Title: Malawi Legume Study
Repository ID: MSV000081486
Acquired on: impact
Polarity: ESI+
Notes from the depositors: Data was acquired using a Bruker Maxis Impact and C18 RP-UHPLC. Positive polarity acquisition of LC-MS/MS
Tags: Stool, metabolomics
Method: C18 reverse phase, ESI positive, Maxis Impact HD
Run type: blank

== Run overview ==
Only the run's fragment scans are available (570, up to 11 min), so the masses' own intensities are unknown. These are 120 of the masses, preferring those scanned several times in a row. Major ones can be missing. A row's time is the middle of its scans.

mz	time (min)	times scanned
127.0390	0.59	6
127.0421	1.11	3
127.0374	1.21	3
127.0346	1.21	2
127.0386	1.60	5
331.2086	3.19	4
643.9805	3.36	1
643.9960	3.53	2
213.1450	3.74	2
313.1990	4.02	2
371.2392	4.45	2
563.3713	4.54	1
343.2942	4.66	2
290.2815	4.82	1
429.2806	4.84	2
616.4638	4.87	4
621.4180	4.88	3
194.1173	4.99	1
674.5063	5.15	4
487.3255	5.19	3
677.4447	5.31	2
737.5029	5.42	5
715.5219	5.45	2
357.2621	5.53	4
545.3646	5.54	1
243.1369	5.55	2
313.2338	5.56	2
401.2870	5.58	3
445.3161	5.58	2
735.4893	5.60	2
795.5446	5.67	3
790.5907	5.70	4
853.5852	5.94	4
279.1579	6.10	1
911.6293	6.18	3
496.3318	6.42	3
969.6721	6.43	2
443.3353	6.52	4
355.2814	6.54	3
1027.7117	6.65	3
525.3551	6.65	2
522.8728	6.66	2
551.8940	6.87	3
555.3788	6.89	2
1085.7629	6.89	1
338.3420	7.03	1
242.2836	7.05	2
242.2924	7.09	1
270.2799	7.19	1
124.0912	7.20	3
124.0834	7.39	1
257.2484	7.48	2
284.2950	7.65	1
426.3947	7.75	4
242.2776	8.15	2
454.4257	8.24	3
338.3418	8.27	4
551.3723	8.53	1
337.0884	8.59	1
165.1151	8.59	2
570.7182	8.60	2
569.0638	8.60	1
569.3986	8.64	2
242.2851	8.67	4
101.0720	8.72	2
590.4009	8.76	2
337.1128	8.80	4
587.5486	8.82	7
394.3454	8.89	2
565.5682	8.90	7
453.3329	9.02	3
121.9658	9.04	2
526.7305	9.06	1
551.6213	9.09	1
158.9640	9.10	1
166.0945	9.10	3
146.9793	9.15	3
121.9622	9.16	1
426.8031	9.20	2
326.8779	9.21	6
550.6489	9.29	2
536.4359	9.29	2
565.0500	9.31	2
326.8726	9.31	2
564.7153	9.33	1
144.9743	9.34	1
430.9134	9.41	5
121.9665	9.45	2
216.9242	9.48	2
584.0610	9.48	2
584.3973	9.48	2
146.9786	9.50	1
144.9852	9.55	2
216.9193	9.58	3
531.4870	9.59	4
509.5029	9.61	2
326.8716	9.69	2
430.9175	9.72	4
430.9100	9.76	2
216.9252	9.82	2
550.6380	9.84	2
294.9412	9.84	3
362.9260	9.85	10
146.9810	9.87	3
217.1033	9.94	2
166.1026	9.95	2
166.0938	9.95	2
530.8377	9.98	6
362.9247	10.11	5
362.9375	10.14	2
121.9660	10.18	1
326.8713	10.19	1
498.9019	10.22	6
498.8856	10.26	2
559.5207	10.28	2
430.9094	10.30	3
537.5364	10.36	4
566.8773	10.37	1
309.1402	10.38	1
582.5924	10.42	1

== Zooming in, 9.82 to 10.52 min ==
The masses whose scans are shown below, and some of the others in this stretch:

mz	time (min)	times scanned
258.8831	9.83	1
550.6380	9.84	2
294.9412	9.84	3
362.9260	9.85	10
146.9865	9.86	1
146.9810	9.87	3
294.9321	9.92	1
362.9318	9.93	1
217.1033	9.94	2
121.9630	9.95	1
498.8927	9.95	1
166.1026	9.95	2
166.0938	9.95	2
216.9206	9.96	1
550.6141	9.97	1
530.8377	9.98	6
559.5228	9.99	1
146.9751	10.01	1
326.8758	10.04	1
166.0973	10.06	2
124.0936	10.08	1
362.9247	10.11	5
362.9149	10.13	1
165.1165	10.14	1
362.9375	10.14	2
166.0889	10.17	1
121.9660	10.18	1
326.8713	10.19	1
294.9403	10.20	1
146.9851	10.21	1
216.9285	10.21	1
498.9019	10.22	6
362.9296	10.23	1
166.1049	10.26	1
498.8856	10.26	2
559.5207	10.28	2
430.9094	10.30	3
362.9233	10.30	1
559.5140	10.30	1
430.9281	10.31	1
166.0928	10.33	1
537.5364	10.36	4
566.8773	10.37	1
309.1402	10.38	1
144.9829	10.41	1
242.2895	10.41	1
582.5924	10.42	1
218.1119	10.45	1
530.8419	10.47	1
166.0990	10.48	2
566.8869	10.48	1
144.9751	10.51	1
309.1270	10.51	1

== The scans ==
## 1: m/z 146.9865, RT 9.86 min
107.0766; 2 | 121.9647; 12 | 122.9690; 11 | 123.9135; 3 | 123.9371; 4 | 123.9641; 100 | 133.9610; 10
Reads as inorganic or metal-containing ion. Estimated probability 0.80.

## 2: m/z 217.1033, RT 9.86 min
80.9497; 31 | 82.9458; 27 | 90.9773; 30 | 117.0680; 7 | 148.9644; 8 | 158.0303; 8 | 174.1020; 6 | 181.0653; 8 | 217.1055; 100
Reads as inorganic or metal-containing ion. Estimated probability 0.80.

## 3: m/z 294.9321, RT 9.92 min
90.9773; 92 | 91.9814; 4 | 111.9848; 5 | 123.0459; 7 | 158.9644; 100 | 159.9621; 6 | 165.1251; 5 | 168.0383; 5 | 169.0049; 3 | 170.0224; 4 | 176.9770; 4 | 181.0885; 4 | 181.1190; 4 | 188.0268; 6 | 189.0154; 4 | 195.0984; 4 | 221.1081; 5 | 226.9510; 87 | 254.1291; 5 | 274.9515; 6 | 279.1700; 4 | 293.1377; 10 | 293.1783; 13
Reads as inorganic or metal-containing ion. Estimated probability 0.80.

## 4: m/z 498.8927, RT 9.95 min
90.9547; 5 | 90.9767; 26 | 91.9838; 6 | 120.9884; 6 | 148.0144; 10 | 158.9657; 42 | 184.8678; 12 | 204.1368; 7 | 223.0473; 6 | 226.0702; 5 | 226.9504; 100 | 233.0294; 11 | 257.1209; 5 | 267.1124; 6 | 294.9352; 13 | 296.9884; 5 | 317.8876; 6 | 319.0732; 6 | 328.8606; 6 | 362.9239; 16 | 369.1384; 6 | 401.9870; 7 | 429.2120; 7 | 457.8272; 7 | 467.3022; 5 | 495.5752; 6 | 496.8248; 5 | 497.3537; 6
Reads as inorganic or metal-containing ion. A better scan would help confirm this. Estimated probability 0.62.

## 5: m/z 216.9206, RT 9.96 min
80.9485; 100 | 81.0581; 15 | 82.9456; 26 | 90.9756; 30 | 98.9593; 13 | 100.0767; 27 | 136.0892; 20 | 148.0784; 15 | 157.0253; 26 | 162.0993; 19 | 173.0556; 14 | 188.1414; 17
Probably not a sample metabolite as such: salt cluster ion, C2O2ClF3Na3+. A better scan would help confirm this. Estimated probability 0.88.

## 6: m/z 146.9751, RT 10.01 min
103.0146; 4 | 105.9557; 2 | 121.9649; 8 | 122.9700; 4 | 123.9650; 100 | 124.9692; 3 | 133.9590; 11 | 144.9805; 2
Reads as inorganic or metal-containing ion. Estimated probability 0.80.

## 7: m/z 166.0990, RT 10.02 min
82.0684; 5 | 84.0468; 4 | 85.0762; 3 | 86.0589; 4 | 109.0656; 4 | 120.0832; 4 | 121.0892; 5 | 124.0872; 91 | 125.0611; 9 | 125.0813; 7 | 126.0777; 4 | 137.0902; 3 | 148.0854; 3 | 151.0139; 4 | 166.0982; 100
Ion C8H12N3O+, likely [M+H]+ of C8H11N3O; structure open. Estimated probability 0.81.
Peak formulas, by exact mass: 86.0589 C4H8NO+ (loss of C4H4N2); 109.0656 C7H9O+ (loss of CH3N3); 124.0872 C6H10N3+ (loss of C2H2O); 166.0982 C8H12N3O+ precursor
Structure candidates for C8H11N3O [M+H]+, most likely first: N-(2,4-diaminophenyl)acetamide, CC(=O)Nc1ccc(N)cc1N: 0.06; CC(=O)Nc1ccc(C)c(N)n1 (in silico): 0.05; CC(=O)Nc1nc(N)ccc1C (in silico): 0.04; CC(=O)Nc1cc(C)cc(N)n1 (in silico): 0.04; something else: 0.81

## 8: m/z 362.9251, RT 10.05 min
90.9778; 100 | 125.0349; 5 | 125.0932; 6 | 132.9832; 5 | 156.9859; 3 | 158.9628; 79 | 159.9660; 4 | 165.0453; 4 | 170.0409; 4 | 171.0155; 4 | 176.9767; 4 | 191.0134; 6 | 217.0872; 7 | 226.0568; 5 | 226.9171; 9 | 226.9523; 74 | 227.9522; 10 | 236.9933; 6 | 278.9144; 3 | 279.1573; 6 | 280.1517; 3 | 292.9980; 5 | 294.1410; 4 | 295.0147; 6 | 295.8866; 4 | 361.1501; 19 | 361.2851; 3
Reads as salt cluster ion. Estimated probability 0.80.

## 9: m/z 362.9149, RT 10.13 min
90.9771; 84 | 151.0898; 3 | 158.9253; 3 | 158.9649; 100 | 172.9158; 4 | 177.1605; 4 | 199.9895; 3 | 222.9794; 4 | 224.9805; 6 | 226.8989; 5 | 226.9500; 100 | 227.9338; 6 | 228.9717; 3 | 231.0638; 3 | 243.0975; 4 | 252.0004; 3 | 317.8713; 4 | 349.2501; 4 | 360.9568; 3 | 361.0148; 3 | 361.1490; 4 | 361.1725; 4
Reads as inorganic or metal-containing ion. Estimated probability 0.80.

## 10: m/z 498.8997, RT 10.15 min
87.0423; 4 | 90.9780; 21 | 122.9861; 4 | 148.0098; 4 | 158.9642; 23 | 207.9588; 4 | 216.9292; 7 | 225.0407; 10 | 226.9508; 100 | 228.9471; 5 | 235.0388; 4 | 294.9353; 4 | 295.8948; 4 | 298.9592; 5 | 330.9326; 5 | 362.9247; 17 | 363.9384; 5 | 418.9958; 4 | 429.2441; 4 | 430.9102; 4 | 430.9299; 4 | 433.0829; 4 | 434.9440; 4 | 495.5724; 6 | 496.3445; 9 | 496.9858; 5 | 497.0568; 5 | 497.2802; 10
Reads as salt cluster ion. A better scan would help confirm this. Estimated probability 0.57.

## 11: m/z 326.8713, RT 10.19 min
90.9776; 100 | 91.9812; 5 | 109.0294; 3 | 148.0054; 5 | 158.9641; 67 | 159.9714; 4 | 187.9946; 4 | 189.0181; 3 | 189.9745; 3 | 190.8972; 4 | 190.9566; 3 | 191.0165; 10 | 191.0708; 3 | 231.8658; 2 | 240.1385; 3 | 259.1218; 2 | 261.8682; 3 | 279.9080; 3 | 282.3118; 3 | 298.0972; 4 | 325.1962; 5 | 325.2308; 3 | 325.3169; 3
Reads as inorganic or metal-containing ion. A better scan would help confirm this. Estimated probability 0.51.

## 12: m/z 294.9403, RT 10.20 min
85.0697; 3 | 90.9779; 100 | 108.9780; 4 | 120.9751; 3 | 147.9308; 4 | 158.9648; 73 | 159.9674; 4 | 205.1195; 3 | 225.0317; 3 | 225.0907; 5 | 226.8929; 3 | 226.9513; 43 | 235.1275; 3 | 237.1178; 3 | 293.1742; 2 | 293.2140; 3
Reads as salt cluster ion. Estimated probability 0.97.

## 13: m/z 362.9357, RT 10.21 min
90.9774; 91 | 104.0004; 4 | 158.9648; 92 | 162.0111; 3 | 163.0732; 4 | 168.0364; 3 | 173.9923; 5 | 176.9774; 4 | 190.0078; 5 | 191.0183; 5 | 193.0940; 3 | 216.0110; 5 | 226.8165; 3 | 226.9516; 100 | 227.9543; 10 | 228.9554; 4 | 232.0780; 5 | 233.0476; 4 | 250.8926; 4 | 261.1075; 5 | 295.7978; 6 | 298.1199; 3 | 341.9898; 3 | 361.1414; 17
Reads as inorganic or metal-containing ion. Estimated probability 0.80.

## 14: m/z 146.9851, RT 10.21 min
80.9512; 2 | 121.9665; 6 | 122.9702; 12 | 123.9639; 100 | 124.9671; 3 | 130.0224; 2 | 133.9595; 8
Reads as inorganic or metal-containing ion. Estimated probability 0.80.

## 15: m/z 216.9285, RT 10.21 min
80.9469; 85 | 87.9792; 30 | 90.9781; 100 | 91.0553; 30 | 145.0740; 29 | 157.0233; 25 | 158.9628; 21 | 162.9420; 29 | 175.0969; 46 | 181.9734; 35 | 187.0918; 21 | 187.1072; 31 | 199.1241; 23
Reads as inorganic or metal-containing ion. A better scan would help confirm this. Estimated probability 0.74.

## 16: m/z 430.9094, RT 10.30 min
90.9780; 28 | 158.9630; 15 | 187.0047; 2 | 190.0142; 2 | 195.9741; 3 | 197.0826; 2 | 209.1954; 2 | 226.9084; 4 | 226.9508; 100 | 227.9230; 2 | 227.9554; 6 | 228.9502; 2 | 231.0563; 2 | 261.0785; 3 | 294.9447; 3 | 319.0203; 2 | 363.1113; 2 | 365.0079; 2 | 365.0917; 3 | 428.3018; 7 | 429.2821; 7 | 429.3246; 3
Reads as inorganic or metal-containing ion. Estimated probability 0.80.

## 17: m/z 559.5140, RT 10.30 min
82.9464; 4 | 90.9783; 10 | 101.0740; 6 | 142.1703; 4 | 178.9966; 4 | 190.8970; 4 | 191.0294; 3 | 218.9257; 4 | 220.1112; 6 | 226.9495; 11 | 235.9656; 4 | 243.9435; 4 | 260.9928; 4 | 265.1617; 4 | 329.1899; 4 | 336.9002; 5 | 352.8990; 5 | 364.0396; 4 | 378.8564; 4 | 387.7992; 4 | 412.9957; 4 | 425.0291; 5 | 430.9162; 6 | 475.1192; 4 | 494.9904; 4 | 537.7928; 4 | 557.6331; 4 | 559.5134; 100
Ion formula probably C34H68N2NaO2+. Another ion of the same compound would help confirm this.

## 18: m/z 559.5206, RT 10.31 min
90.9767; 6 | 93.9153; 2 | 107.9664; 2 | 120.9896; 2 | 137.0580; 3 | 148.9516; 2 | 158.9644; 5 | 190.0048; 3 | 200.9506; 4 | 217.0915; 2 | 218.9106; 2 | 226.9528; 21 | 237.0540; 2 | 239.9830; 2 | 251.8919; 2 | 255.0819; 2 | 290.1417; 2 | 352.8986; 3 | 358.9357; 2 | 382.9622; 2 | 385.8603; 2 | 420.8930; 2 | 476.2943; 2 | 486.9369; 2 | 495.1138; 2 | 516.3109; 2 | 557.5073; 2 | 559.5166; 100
Ion formula probably C34H68N2NaO2+. Another ion of the same compound would help confirm this.

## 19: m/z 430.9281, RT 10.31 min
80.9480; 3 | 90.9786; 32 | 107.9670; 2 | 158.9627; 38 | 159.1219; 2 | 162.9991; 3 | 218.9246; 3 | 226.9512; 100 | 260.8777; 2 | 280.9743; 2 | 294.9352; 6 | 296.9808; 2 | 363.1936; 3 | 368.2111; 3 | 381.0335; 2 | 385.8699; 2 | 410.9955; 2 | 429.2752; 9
Reads as inorganic or metal-containing ion. Estimated probability 0.80.

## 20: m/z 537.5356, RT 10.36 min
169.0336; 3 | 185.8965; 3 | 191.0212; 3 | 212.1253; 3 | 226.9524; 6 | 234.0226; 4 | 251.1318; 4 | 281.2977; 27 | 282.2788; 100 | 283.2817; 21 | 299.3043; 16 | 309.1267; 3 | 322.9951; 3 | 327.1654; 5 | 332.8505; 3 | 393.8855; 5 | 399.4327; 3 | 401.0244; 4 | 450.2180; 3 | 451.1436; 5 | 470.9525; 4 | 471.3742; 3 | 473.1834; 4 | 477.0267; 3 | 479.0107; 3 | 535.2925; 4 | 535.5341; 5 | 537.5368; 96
Tentatively N-[2-(hexadecanoylamino)ethyl]hexadecanamide, CCCCCCCCCCCCCCCC(=O)NCCNC(=O)CCCCCCCCCCCCCCC or a related isomer (C34H68N2O2, [M+H]+). Estimated probability 0.67. Likely class: Fatty Acyls.
Peak formulas, by exact mass: 282.2788 C18H36NO+; 299.3043 C18H39N2O+; 537.5368 C34H69N2O2+ precursor

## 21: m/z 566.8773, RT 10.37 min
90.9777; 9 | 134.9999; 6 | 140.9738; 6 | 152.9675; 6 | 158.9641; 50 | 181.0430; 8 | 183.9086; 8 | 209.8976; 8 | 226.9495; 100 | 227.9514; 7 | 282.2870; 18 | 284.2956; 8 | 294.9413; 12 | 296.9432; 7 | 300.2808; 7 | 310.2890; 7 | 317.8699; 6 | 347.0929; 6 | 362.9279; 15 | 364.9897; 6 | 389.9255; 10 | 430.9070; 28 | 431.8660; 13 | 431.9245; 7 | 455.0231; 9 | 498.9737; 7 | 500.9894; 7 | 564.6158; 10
Reads as inorganic or metal-containing ion. A better scan would help confirm this. Estimated probability 0.64.

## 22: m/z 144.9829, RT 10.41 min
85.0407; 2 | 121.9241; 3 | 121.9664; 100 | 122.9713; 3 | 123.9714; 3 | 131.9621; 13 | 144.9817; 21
Reads as inorganic or metal-containing ion. Estimated probability 0.80.

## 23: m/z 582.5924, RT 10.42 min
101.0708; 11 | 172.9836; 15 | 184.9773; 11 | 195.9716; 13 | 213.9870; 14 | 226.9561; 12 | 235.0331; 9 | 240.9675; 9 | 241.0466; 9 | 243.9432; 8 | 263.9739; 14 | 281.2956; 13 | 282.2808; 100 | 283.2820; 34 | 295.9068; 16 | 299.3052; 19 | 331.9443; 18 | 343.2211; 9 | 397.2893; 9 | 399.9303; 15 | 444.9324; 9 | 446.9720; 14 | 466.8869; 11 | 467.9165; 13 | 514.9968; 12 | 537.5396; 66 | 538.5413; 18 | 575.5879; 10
Ion formula probably C36H76N3O2+. A better scan would help confirm this.

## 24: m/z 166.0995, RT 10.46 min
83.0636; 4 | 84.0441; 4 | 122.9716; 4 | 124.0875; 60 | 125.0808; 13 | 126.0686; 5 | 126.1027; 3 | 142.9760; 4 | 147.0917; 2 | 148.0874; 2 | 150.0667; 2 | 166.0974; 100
Ion C8H12N3O+, likely [M+H]+ of C8H11N3O; structure open. Estimated probability 0.82.
Peak formulas, by exact mass: 84.0441 C4H6NO+ (loss of C4H6N2); 124.0875 C6H10N3+ (loss of C2H2O); 148.0874 C8H10N3+ (loss of H2O); 150.0667 C7H8N3O+ (loss of CH4); 166.0974 C8H12N3O+ precursor
Structure candidates for C8H11N3O [M+H]+, most likely first: N-(2,4-diaminophenyl)acetamide, CC(=O)Nc1ccc(N)cc1N: 0.06; CC(=O)Nc1ccc(C)c(N)n1 (in silico): 0.05; CC(=O)Nc1nc(N)ccc1C (in silico): 0.04; CC(=O)Nc1cc(C)cc(N)n1 (in silico): 0.04; something else: 0.81

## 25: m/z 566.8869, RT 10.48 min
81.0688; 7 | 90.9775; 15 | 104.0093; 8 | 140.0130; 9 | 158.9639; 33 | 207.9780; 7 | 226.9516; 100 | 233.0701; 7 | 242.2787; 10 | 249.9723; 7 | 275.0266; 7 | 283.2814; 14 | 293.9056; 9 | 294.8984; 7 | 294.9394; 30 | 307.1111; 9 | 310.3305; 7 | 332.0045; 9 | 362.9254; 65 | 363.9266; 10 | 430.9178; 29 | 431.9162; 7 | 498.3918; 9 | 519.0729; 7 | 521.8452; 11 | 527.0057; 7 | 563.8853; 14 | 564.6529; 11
Reads as salt cluster ion. A better scan would help confirm this. Estimated probability 0.71.

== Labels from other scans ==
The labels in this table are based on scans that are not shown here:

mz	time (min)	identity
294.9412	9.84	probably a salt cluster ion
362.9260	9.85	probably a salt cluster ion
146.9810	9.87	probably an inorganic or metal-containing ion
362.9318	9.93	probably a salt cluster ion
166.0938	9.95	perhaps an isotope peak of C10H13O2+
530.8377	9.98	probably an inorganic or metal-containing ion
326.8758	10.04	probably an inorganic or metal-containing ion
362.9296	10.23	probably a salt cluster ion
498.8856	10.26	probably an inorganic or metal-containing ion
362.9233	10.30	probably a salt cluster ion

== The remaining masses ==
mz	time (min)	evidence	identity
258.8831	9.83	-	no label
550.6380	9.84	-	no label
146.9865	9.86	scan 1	probably an inorganic or metal-containing ion
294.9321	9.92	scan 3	probably an inorganic or metal-containing ion
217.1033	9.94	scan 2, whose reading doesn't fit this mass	no label
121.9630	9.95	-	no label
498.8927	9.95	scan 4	probably an inorganic or metal-containing ion
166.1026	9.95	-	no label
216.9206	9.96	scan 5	probably a salt cluster ion
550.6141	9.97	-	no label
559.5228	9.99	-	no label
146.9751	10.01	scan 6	probably an inorganic or metal-containing ion
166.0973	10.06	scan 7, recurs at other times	probably C8H11N3O [M+H]+ (perhaps background, or a peak's tail)
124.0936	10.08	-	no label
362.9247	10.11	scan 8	probably a salt cluster ion
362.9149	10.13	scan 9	probably an inorganic or metal-containing ion
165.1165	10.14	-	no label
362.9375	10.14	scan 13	probably an inorganic or metal-containing ion
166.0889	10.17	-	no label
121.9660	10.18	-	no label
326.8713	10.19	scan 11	probably an inorganic or metal-containing ion
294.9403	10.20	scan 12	probably a salt cluster ion
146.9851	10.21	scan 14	probably an inorganic or metal-containing ion
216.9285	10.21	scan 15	probably an inorganic or metal-containing ion
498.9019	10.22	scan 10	probably a salt cluster ion
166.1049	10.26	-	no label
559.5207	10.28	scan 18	tentatively C34H68N2NaO2+
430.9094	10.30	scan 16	probably an inorganic or metal-containing ion
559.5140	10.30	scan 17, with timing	probably [M+Na]+ of the molecule that gives 537.5364 (tentatively N-[2-(hexadecanoylamino)ethyl]hexadecanamide or an isomer), usually a lab contaminant
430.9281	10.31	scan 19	probably an inorganic or metal-containing ion
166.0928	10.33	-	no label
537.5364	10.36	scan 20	tentatively N-[2-(hexadecanoylamino)ethyl]hexadecanamide or an isomer, C34H68N2O2 [M+H]+, usually a lab contaminant
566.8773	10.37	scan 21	probably an inorganic or metal-containing ion
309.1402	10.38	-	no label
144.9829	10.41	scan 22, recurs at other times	probably an inorganic or metal-containing ion (perhaps background, or a peak's tail)
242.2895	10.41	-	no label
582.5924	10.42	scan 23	tentatively C36H76N3O2+
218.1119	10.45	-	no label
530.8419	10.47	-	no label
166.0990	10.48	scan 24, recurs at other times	probably C8H11N3O [M+H]+ (perhaps background, or a peak's tail)
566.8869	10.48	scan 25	probably a salt cluster ion
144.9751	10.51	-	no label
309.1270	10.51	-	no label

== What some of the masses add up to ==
- At 10.36 min, 2 masses probably come from one molecule, tentatively N-[2-(hexadecanoylamino)ethyl]hexadecanamide or an isomer (C34H68N2O2), usually a lab contaminant: 537.5364 [M+H]+ and 559.5140 [M+Na]+.